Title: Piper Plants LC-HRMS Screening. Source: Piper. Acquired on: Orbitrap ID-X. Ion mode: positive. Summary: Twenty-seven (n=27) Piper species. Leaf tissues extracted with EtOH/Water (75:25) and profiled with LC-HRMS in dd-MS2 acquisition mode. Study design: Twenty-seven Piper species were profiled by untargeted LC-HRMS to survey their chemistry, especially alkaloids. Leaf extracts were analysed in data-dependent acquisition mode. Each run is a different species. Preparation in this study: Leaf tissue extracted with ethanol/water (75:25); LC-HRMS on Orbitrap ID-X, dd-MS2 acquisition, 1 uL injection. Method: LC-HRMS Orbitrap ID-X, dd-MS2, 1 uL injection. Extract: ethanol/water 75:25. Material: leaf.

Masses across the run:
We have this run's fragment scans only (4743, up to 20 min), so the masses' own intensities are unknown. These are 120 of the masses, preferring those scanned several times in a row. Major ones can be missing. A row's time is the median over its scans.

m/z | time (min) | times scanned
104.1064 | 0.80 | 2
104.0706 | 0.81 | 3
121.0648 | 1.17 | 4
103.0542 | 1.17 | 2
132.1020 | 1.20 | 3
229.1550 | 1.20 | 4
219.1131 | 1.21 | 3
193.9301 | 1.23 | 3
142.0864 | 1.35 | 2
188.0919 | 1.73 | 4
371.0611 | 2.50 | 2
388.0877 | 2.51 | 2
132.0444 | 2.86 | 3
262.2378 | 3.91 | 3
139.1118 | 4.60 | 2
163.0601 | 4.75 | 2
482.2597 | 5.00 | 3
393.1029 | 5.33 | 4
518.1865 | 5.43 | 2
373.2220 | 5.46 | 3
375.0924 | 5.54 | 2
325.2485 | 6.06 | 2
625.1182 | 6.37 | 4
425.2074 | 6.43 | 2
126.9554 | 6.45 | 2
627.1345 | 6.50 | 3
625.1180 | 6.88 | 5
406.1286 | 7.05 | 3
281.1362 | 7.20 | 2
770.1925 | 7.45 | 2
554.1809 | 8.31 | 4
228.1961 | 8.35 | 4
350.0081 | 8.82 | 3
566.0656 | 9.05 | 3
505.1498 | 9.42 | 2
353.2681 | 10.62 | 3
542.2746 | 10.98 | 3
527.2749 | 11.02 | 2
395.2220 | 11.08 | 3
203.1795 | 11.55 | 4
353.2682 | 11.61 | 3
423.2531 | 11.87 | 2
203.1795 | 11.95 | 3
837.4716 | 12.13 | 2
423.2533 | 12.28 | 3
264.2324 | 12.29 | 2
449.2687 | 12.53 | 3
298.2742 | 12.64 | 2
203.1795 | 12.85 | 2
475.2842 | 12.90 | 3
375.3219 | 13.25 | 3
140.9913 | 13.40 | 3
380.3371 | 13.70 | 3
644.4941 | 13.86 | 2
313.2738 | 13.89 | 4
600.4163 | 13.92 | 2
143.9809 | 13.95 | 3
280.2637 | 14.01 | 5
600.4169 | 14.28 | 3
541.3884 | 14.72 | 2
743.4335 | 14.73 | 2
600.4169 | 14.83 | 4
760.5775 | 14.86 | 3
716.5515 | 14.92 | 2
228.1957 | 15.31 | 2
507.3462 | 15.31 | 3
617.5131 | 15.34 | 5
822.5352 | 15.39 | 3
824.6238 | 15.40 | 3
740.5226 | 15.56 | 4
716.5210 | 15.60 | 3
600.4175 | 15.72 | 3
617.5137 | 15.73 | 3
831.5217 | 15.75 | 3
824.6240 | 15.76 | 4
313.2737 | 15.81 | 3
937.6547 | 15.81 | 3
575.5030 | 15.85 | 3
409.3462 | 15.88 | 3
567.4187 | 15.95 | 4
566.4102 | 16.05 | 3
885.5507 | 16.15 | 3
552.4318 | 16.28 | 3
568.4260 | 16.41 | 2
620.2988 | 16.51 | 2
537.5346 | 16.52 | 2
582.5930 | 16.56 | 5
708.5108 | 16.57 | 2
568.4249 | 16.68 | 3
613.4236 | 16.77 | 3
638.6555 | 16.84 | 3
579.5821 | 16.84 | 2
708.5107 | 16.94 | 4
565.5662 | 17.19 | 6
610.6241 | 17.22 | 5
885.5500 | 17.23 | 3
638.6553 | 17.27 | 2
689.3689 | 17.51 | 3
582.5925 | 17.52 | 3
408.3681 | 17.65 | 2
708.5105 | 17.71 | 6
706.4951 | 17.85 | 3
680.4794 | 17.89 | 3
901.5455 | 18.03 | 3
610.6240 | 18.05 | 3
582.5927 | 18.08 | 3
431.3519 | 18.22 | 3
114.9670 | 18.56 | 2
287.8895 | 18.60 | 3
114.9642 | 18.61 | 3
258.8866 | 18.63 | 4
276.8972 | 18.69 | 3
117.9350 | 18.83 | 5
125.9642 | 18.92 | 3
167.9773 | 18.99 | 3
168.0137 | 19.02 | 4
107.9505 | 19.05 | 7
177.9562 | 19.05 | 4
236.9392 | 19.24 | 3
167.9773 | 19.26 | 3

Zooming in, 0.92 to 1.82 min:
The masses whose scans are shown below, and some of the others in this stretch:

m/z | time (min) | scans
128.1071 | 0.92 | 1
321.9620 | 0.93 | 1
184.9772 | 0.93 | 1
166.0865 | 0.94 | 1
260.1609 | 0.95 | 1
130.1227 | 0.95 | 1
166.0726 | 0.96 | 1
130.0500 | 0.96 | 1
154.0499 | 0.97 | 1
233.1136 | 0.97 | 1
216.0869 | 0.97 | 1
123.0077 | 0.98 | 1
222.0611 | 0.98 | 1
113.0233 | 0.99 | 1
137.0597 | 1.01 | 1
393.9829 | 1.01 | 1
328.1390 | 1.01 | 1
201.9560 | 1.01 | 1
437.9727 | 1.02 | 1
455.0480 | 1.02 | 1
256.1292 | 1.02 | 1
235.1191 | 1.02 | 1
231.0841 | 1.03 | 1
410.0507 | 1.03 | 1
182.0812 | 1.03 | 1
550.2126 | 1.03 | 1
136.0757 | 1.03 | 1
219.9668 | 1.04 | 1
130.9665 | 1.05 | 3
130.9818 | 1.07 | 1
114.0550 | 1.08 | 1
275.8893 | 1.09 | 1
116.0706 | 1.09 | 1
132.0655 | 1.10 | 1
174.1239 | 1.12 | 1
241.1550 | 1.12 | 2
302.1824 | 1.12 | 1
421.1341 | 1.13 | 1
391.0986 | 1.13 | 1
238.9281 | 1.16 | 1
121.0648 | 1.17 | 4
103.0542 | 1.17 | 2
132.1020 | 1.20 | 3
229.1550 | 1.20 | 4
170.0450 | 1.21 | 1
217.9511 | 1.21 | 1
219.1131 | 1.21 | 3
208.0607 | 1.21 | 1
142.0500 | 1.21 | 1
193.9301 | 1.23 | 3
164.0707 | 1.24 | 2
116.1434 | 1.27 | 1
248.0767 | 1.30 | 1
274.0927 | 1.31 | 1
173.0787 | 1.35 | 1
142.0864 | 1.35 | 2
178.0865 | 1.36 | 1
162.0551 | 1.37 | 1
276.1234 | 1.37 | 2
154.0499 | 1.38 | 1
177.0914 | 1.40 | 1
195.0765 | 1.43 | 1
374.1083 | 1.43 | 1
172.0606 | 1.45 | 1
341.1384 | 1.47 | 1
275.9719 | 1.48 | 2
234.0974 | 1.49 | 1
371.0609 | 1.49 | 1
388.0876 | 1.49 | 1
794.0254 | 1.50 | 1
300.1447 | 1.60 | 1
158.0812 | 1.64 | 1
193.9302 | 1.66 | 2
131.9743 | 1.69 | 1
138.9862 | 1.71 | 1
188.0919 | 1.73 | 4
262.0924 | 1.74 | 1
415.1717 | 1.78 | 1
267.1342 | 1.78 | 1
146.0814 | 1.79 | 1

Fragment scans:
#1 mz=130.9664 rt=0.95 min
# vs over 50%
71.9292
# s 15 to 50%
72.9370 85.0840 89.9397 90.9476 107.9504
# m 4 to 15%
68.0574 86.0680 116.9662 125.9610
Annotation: Reads as inorganic or metal-containing ion.

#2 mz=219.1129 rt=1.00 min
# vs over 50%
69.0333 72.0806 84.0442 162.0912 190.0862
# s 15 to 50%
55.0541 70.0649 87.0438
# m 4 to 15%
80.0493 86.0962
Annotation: Ion C12H15N2O2+, likely [M+H]+ of C12H14N2O2; structure open.
Structure candidates for C12H14N2O2 [M+H]+, most likely first:
- Primidone, CCC1(c2ccccc2)C(O)=NCN=C1O (46%)
- none of these (54%)
Annotated peaks:
- 190.0862 C11H12NO2+ loss of CH3N
- 162.0912 C10H12NO+ loss of C2H3NO
- 87.0438 C4H7O2+ loss of C8H8N2
- 84.0442 C4H6NO+ loss of C8H9NO
- 80.0493 C5H6N+ loss of C7H9NO2
- 72.0806 C4H10N+ loss of C8H5NO2
- 70.0649 C4H8N+ loss of C8H7NO2
- 69.0333 C4H5O+ loss of C8H10N2O
- 55.0541 C4H7+ loss of C8H8N2O2

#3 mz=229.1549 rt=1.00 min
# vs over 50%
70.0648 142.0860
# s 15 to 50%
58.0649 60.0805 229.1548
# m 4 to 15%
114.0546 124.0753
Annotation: Tentatively Tmap, CC(C(=O)N1CCCC1C(=O)[O-])[N+](C)(C)C (C11H21N2O3, [M]+). Class: Carboxylic acids and derivatives.
Structure candidates for C11H20N2O3 [M]+, most likely first:
- Tmap, CC(C(=O)N1CCCC1C(=O)[O-])[N+](C)(C)C (69%)
- none of these (31%)
Annotated peaks:
- 229.1548 C11H21N2O3+ (precursor)
- 142.0860 C7H12NO2+ loss of C4H9NO
- 124.0753 C7H10NO+ loss of C4H11NO2
- 114.0546 C5H8NO2+ loss of C6H13NO
- 70.0648 C4H8N+ loss of C7H13NO3
- 60.0805 C3H10N+ loss of C8H11NO3
- 58.0649 C3H8N+ loss of C8H13NO3

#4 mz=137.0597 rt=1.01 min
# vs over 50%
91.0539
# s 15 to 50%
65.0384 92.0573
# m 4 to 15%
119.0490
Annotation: Composition C8H9O2+; not identified further.
Annotated peaks:
- 119.0490 C8H7O+ loss of H2O
- 91.0539 C7H7+ loss of CH2O2
- 65.0384 C5H5+ loss of C3H4O2

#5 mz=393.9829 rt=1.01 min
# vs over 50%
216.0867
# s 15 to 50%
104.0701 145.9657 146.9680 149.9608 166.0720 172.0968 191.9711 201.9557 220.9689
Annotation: Reads as inorganic or metal-containing ion.

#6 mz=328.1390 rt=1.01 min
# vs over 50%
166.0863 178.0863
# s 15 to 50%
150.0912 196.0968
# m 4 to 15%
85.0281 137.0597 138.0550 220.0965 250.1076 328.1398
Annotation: Composition C15H22NO7+; not identified further.
Annotated peaks:
- 328.1398 C15H22NO7+ (precursor)
- 250.1076 C13H16NO4+ loss of C2H6O3
- 220.0965 C12H14NO3+ loss of C3H8O4
- 196.0968 C10H14NO3+ loss of C5H8O4
- 178.0863 C10H12NO2+ loss of C5H10O5
- 166.0863 C9H12NO2+ loss of C6H10O5
- 150.0912 C9H12NO+ loss of C6H10O6
- 138.0550 C7H8NO2+ loss of C8H14O5
- 137.0597 C8H9O2+ loss of C7H13NO5
- 85.0281 C4H5O2+

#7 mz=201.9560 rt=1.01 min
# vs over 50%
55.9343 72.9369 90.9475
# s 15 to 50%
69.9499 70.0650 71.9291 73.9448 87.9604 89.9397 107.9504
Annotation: Reads as inorganic or metal-containing ion.

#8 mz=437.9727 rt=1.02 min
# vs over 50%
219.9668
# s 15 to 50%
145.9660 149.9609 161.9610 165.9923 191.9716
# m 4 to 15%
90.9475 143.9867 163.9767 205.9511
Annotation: Reads as inorganic or metal-containing ion.

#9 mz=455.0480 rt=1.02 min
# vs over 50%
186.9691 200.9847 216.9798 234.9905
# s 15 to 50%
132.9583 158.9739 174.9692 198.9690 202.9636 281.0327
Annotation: Reads as inorganic or metal-containing ion.

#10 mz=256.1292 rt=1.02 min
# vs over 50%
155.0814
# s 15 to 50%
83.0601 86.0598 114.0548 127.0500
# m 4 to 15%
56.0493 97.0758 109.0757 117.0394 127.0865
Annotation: Ion C11H18N3O4+, likely [M+H]+ of C11H17N3O4; structure open. Class: Carboxylic acids and derivatives.
Annotated peaks:
- 155.0814 C7H11N2O2+ loss of C4H7NO2
- 127.0865 C6H11N2O+ loss of C5H7NO3
- 127.0500 C5H7N2O2+ loss of C6H11NO2
- 114.0548 C5H8NO2+ loss of C6H10N2O2
- 109.0757 C6H9N2+ loss of C5H9NO4
- 97.0758 C5H9N2+ loss of C6H9NO4
- 86.0598 C4H8NO+ loss of C7H10N2O3
- 83.0601 C4H7N2+ loss of C7H11NO4
- 56.0493 C3H6N+

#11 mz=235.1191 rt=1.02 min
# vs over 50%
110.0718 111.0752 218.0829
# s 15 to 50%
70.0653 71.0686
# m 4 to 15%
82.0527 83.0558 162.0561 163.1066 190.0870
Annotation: Likely Cyclo(his-pro), O=C1C(Cc2cnc[nH]2)N=C(O)C2CCCN12 (C11H14N4O2, [M+H]+). Some main peaks are unassigned, so the spectrum may be mixed.

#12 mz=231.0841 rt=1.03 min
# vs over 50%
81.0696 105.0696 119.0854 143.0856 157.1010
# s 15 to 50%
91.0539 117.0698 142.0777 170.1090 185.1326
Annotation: Reads as inorganic or metal-containing ion. This scan alone may not settle the call.

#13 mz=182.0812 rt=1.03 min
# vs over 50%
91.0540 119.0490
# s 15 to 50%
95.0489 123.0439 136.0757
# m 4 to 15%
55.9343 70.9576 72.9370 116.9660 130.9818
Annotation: [M+H]+ of Tyrosine (C9H11NO3); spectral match. NC(Cc1ccc(O)cc1)C(=O)O No standard was run, so an isomer is possible. Belongs to Carboxylic acids and derivatives.
Annotated peaks:
- 136.0757 C8H10NO+ tyrosine immonium
- 123.0439 C7H7O2+ loss of C2H5NO
- 119.0490 C8H7O+ loss of CH5NO2
- 95.0489 C6H7O+ (piece *c1ccc(O)cc1)
- 91.0540 C7H7+ benzyl/tropylium

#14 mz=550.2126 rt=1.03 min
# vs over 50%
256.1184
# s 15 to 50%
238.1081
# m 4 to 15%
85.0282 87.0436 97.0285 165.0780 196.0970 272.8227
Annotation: Fragments with one fitting formula: 97.0285 C5H5O2+, 87.0436 C4H7O2+, 85.0282 C4H5O2+.

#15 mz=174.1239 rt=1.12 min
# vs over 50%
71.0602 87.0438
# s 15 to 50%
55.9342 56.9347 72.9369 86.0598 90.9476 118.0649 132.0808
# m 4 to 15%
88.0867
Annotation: Ion C7H16N3O2+, likely [M+H]+ of C7H15N3O2; structure open. Class: Carboxylic acids and derivatives.
Annotated peaks:
- 88.0867 C3H10N3+ loss of C4H6O2
- 87.0438 C4H7O2+ loss of C3H9N3
- 86.0598 C4H8NO+ loss of C3H8N2O
- 71.0602 C3H7N2+ loss of C4H9NO2

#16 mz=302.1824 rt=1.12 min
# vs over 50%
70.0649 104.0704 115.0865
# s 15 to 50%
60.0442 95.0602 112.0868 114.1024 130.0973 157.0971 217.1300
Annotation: Ion C12H24N5O4+, likely [M+H]+ of C12H23N5O4; structure open. Class: Carboxylic acids and derivatives.
Annotated peaks:
- 217.1300 C8H17N4O3+ loss of C4H7NO
- 157.0971 C7H13N2O2+ loss of C5H11N3O2
- 130.0973 C5H12N3O+ loss of C7H12N2O3
- 115.0865 C5H11N2O+ loss of C7H13N3O3
- 114.1024 C5H12N3+ loss of C7H12N2O4
- 112.0868 C5H10N3+ loss of C7H14N2O4
- 104.0704 C4H10NO2+ loss of C8H14N4O2
- 95.0602 C5H7N2+
- 70.0649 C4H8N+
- 60.0442 C2H6NO+

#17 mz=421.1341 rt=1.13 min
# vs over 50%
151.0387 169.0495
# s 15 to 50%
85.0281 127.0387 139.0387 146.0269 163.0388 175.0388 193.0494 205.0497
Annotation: Composition C17H25O12+; not identified further. Class: Organooxygen compounds.
Annotated peaks:
- 205.0497 C11H9O4+
- 193.0494 C10H9O4+
- 175.0388 C10H7O3+
- 169.0495 C8H9O4+
- 163.0388 C9H7O3+
- 151.0387 C8H7O3+
- 139.0387 C7H7O3+
- 127.0387 C6H7O3+
- 85.0281 C4H5O2+

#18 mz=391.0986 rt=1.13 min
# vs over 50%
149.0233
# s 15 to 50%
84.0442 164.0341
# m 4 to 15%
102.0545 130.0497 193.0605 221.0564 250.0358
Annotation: Fragments with one fitting formula: 130.0497 C5H8NO3+, 84.0442 C4H6NO+.

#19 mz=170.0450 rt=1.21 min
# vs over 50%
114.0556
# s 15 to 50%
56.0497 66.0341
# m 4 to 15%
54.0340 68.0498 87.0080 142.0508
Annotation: Composition C7H8NO4+; not identified further.
Annotated peaks:
- 114.0556 C5H8NO2+ loss of C2O2
- 87.0080 C3H3O3+ loss of C4H5NO
- 68.0498 C4H6N+ loss of C3H2O4
- 66.0341 C4H4N+ loss of C3H4O4
- 56.0497 C3H6N+ loss of C4H2O4
- 54.0340 C3H4N+ loss of C4H4O4

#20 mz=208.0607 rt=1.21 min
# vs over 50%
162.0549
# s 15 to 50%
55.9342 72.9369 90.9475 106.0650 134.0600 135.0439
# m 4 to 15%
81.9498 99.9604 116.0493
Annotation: Composition C10H10NO4+; not identified further.
Structure candidates for C10H9NO4 [M+H]+, most likely first:
- JS-1, O=C(O)C1Cc2cc(O)c(O)cc2C=N1 (13%)
- 6,8-dihydroxy-3,4-dihydroisoquinoline-3-carboxylic acid, O=C(O)C1Cc2cc(O)cc(O)c2C=N1 (9%)
- O=C(O)C1=CC2=C(C=C(O)C(=O)C2)CN1 (6%)
- 2-(4-hydroxy-2-oxo-1,3-dihydroindol-7-yl)acetic acid, O=C(O)Cc1ccc(O)c2c1NC(=O)C2 (5%)
- none of these (67%)
Annotated peaks:
- 162.0549 C9H8NO2+ loss of CH2O2
- 135.0439 C8H7O2+ loss of C2H3NO2
- 134.0600 C8H8NO+ loss of C2H2O3
- 116.0493 C8H6N+ loss of C2H4O4
- 106.0650 C7H8N+ loss of C3H2O4

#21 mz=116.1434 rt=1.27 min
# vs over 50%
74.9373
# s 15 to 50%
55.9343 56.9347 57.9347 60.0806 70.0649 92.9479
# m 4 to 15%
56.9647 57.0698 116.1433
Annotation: Tentative composition C7H18N+. The call may need more than this one scan. Some main peaks are unassigned, so the spectrum may be mixed.

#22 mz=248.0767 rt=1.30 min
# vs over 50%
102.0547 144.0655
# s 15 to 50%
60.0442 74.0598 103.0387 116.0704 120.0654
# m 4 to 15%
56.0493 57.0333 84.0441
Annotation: Ion C9H14NO7+, likely [M+H]+ of C9H13NO7; structure open. Class: Carboxylic acids and derivatives.
Annotated peaks:
- 144.0655 C6H10NO3+ loss of C3H4O4
- 120.0654 C4H10NO3+ loss of C5H4O4
- 116.0704 C5H10NO2+ loss of C4H4O5
- 103.0387 C4H7O3+ loss of C5H7NO4
- 102.0547 C4H8NO2+ loss of C5H6O5
- 84.0441 C4H6NO+ loss of C5H8O6
- 74.0598 C3H8NO+ loss of C6H6O6
- 60.0442 C2H6NO+ loss of C7H8O6
- 57.0333 C3H5O+ loss of C6H9NO6
- 56.0493 C3H6N+ loss of C6H8O7

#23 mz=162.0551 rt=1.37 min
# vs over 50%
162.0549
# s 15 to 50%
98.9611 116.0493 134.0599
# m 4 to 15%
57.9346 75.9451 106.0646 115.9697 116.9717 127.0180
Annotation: Ion C9H8NO2+, likely [M+H]+ of C9H7NO2; structure open.
Structure candidates for C9H7NO2 [M+H]+, most likely first:
- quinoline-2,6-diol, Oc1ccc2nc(O)ccc2c1 (4%)
- Jineol, Oc1cnc2c(O)cccc2c1 (4%)
- 7-Methylisatin, Cc1cccc2c1NC(=O)C2=O (3%)
- none of these (89%)
Annotated peaks:
- 162.0549 C9H8NO2+ (precursor)
- 134.0599 C8H8NO+ loss of CO
- 116.0493 C8H6N+ loss of CH2O2
- 106.0646 C7H8N+ loss of C2O2

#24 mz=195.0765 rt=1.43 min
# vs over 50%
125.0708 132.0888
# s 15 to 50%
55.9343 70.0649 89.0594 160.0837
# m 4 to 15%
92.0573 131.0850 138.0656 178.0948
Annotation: Tentative composition C9H11N2O3+. Some main peaks are unassigned, so the spectrum may be mixed.

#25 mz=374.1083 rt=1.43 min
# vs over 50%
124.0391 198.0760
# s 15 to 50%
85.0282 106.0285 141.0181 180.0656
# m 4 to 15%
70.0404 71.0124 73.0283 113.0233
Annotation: Composition C15H20NO10+; not identified further. Class: Organooxygen compounds.
Annotated peaks:
- 198.0760 C9H12NO4+ loss of C6H8O6
- 180.0656 C9H10NO3+ loss of C6H10O7
- 141.0181 C6H5O4+
- 124.0391 C6H6NO2+
- 113.0233 C5H5O3+
- 106.0285 C6H4NO+
- 85.0282 C4H5O2+
- 73.0283 C3H5O2+
- 71.0124 C3H3O2+

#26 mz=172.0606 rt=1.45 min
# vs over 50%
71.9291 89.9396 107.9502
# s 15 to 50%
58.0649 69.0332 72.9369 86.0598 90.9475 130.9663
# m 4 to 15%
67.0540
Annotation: Tentative composition C7H10NO4+. Some main peaks are unassigned, so the spectrum may be mixed.

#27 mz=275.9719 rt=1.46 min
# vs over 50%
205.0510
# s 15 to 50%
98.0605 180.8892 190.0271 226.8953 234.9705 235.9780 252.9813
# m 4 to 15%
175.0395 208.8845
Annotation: Probably not a sample metabolite as such: iron adduct ion, FeC8H11NO4Cl+.

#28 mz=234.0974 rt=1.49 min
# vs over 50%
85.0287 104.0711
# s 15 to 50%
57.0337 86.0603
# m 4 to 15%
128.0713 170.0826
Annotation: Composition C9H16NO6+; not identified further.
Annotated peaks:
- 128.0713 C6H10NO2+ loss of C3H6O4
- 104.0711 C4H10NO2+ loss of C5H6O4
- 86.0603 C4H8NO+ loss of C5H8O5
- 85.0287 C4H5O2+ loss of C5H11NO4
- 57.0337 C3H5O+ loss of C6H11NO5

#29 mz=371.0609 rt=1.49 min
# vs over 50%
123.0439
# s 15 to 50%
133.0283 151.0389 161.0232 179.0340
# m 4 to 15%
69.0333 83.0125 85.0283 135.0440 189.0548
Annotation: Composition C15H15O11+; not identified further.
Annotated peaks:
- 189.0548 C11H9O3+ loss of C4H6O8
- 179.0340 C9H7O4+ loss of C6H8O7
- 161.0232 C9H5O3+
- 151.0389 C8H7O3+
- 135.0440 C8H7O2+
- 133.0283 C8H5O2+
- 123.0439 C7H7O2+
- 85.0283 C4H5O2+
- 83.0125 C4H3O2+
- 69.0333 C4H5O+

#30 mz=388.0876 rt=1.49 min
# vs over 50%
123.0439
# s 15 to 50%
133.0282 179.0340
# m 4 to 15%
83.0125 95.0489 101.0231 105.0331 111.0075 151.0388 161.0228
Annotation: Composition C15H18NO11+; not identified further.
Annotated peaks:
- 179.0340 C9H7O4+
- 161.0228 C9H5O3+
- 151.0388 C8H7O3+
- 133.0282 C8H5O2+
- 123.0439 C7H7O2+
- 111.0075 C5H3O3+
- 105.0331 C7H5O+
- 101.0231 C4H5O3+
- 95.0489 C6H7O+
- 83.0125 C4H3O2+

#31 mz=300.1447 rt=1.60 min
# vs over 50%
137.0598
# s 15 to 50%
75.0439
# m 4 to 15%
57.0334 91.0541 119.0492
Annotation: Composition C14H22NO6+; not identified further.
Annotated peaks:
- 137.0598 C8H9O2+ loss of C6H13NO4
- 119.0492 C8H7O+ loss of C6H15NO5
- 91.0541 C7H7+
- 75.0439 C3H7O2+
- 57.0334 C3H5O+

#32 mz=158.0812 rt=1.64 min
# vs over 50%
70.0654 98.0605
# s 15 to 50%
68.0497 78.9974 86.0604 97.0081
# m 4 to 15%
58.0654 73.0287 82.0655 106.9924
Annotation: Composition C7H12NO3+; not identified further.
Annotated peaks:
- 98.0605 C5H8NO+ loss of C2H4O2
- 86.0604 C4H8NO+ loss of C3H4O2
- 82.0655 C5H8N+ loss of C2H4O3
- 73.0287 C3H5O2+ loss of C4H7NO
- 70.0654 C4H8N+ loss of C3H4O3
- 68.0497 C4H6N+ loss of C3H6O3
- 58.0654 C3H8N+ loss of C4H4O3

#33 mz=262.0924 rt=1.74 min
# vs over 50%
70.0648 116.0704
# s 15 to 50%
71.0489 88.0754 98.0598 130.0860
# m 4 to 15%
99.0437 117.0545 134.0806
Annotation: Composition C10H16NO7+; not identified further. Class: Carboxylic acids and derivatives.
Annotated peaks:
- 134.0806 C5H12NO3+ loss of C5H4O4
- 130.0860 C6H12NO2+ loss of C4H4O5
- 117.0545 C5H9O3+ loss of C5H7NO4
- 116.0704 C5H10NO2+ loss of C5H6O5
- 99.0437 C5H7O2+ loss of C5H9NO5
- 98.0598 C5H8NO+ loss of C5H8O6
- 88.0754 C4H10NO+ loss of C6H6O6
- 71.0489 C4H7O+ loss of C6H9NO6
- 70.0648 C4H8N+ loss of C6H8O7

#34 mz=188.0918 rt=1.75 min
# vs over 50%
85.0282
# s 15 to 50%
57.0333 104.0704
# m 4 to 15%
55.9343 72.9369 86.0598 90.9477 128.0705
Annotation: Composition C8H14NO4+; not identified further.
Annotated peaks:
- 128.0705 C6H10NO2+ loss of C2H4O2
- 104.0704 C4H10NO2+ loss of C4H4O2
- 86.0598 C4H8NO+ loss of C4H6O3
- 85.0282 C4H5O2+ loss of C4H9NO2
- 57.0333 C3H5O+ loss of C5H9NO3

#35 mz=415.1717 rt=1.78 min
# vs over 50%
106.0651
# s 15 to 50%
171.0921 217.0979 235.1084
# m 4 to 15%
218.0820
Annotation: Losses from the precursor: C6H12O6 to 235.1084. Fragments with one fitting formula: 171.0921 C11H11N2+, 106.0651 C7H8N+.

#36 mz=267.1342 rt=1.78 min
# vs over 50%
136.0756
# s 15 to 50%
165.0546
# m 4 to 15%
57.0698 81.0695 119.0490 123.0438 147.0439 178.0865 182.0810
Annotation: Ion C13H19N2O4+, likely [M+H]+ of C13H18N2O4; structure open. Class: Carboxylic acids and derivatives.
Structure candidates for C13H18N2O4 [M+H]+, most likely first:
- CCOC(=O)CNC(=O)C(N)Cc1ccc(O)cc1 (17%)
- none of these (83%)
Annotated peaks:
- 182.0810 C9H12NO3+ loss of C4H7NO
- 178.0865 C10H12NO2+ loss of C3H7NO2
- 165.0546 C9H9O3+ loss of C4H10N2O
- 147.0439 C9H7O2+ loss of C4H12N2O2
- 136.0756 C8H10NO+ loss of C5H9NO3
- 123.0438 C7H7O2+ loss of C6H12N2O2
- 119.0490 C8H7O+ loss of C5H12N2O3
- 81.0695 C6H9+ loss of C7H10N2O4
- 57.0698 C4H9+

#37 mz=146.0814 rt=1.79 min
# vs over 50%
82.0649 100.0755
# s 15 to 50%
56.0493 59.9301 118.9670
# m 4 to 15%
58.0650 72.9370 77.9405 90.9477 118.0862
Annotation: Ion C6H12NO3+, likely [M+H]+ of C6H11NO3; structure open. Class: Carboxylic acids and derivatives.
Structure candidates for C6H11NO3 [M+H]+, most likely first:
- CN1CC(O)CC1C(=O)O (13%)
- O=C(O)C1CCC(O)CN1 (4%)
- none of these (83%)
Annotated peaks:
- 118.0862 C5H12NO2+ loss of CO
- 100.0755 C5H10NO+ loss of CH2O2
- 82.0649 C5H8N+ loss of CH2O2 + H2O
- 58.0650 C3H8N+ loss of C3H4O3
- 56.0493 C3H6N+ loss of C3H6O3

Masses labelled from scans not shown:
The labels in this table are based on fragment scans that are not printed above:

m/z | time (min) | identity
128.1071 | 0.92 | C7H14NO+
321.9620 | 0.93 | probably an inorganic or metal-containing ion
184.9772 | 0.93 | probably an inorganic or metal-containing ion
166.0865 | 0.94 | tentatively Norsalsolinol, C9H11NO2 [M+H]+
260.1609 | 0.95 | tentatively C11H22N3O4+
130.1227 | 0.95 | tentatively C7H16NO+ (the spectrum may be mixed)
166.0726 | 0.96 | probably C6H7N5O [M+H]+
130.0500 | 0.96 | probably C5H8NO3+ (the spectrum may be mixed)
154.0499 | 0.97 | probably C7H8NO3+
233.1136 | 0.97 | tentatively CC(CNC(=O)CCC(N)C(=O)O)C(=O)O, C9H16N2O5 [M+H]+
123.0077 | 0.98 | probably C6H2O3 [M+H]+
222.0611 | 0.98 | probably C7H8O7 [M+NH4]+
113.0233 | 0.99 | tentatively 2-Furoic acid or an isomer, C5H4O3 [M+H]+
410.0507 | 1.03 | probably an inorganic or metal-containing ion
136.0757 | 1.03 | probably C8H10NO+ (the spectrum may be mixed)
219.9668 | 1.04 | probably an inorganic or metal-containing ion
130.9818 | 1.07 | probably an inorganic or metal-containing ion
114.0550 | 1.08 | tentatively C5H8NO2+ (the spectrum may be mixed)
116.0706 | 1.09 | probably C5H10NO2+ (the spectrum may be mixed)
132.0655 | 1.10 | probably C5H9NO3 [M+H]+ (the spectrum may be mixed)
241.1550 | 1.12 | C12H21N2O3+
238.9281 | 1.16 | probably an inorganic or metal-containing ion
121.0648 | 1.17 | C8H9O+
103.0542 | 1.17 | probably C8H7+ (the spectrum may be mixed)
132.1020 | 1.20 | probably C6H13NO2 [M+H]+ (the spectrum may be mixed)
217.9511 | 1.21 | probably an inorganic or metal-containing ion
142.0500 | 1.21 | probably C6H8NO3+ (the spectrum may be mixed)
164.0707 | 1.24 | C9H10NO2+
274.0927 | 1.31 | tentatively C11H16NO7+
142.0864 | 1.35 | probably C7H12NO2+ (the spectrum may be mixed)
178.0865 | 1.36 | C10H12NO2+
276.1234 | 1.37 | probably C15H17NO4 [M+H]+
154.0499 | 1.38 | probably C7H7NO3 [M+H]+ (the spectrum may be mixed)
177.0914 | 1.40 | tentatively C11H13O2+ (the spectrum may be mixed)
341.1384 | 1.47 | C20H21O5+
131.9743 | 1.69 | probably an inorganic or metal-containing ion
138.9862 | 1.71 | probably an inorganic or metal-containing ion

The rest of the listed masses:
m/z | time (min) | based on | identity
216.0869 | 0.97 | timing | probably [M+H-NH3]+ of the molecule that gives 233.1136 (tentatively CC(CNC(=O)CCC(N)C(=O)O)C(=O)O)
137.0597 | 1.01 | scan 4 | C8H9O2+
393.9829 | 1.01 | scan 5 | probably an inorganic or metal-containing ion
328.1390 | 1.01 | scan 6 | C15H22NO7+
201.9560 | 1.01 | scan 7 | probably an inorganic or metal-containing ion
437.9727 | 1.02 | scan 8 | probably an inorganic or metal-containing ion
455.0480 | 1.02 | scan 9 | probably an inorganic or metal-containing ion
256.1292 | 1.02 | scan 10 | probably C11H17N3O4 [M+H]+
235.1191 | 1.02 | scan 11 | likely Cyclo(his-pro), C11H14N4O2 [M+H]+ (the spectrum may be mixed)
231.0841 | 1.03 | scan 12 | probably an inorganic or metal-containing ion
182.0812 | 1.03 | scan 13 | putatively Tyrosine, C9H11NO3 [M+H]+
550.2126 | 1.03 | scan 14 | unknown
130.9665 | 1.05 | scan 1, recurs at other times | probably an inorganic or metal-containing ion (perhaps background, or a peak's tail)
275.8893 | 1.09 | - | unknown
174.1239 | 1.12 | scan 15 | probably C7H15N3O2 [M+H]+
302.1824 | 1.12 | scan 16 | probably C12H23N5O4 [M+H]+
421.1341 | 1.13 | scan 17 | C17H25O12+
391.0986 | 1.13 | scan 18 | unknown
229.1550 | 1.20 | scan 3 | tentatively Tmap, C11H21N2O3 [M]+
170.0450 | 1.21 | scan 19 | C7H8NO4+
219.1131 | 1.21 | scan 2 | probably C12H14N2O2 [M+H]+
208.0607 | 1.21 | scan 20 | C10H10NO4+
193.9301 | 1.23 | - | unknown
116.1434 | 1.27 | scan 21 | tentatively C7H18N+ (the spectrum may be mixed)
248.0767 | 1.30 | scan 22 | probably C9H13NO7 [M+H]+
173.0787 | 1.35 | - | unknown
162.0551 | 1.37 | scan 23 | probably C9H7NO2 [M+H]+
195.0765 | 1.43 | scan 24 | tentatively C9H11N2O3+ (the spectrum may be mixed)
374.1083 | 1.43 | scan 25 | C15H20NO10+
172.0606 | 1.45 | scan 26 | tentatively C7H10NO4+ (the spectrum may be mixed)
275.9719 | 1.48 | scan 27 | probably an iron adduct ion
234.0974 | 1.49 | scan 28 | C9H16NO6+
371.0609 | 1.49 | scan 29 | C15H15O11+
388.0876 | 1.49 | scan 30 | C15H18NO11+
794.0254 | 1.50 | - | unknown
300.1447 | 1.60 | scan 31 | C14H22NO6+
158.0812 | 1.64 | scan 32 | C7H12NO3+
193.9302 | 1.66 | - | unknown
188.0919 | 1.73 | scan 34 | C8H14NO4+
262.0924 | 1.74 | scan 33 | C10H16NO7+
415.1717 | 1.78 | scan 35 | unknown
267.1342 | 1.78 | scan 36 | probably C13H18N2O4 [M+H]+
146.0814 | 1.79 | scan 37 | probably C6H11NO3 [M+H]+

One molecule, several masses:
- At 0.97 min, 2 masses probably come from one molecule, tentatively CC(CNC(=O)CCC(N)C(=O)O)C(=O)O (C9H16N2O5): 233.1136 [M+H]+ and 216.0869 [M+H-NH3]+.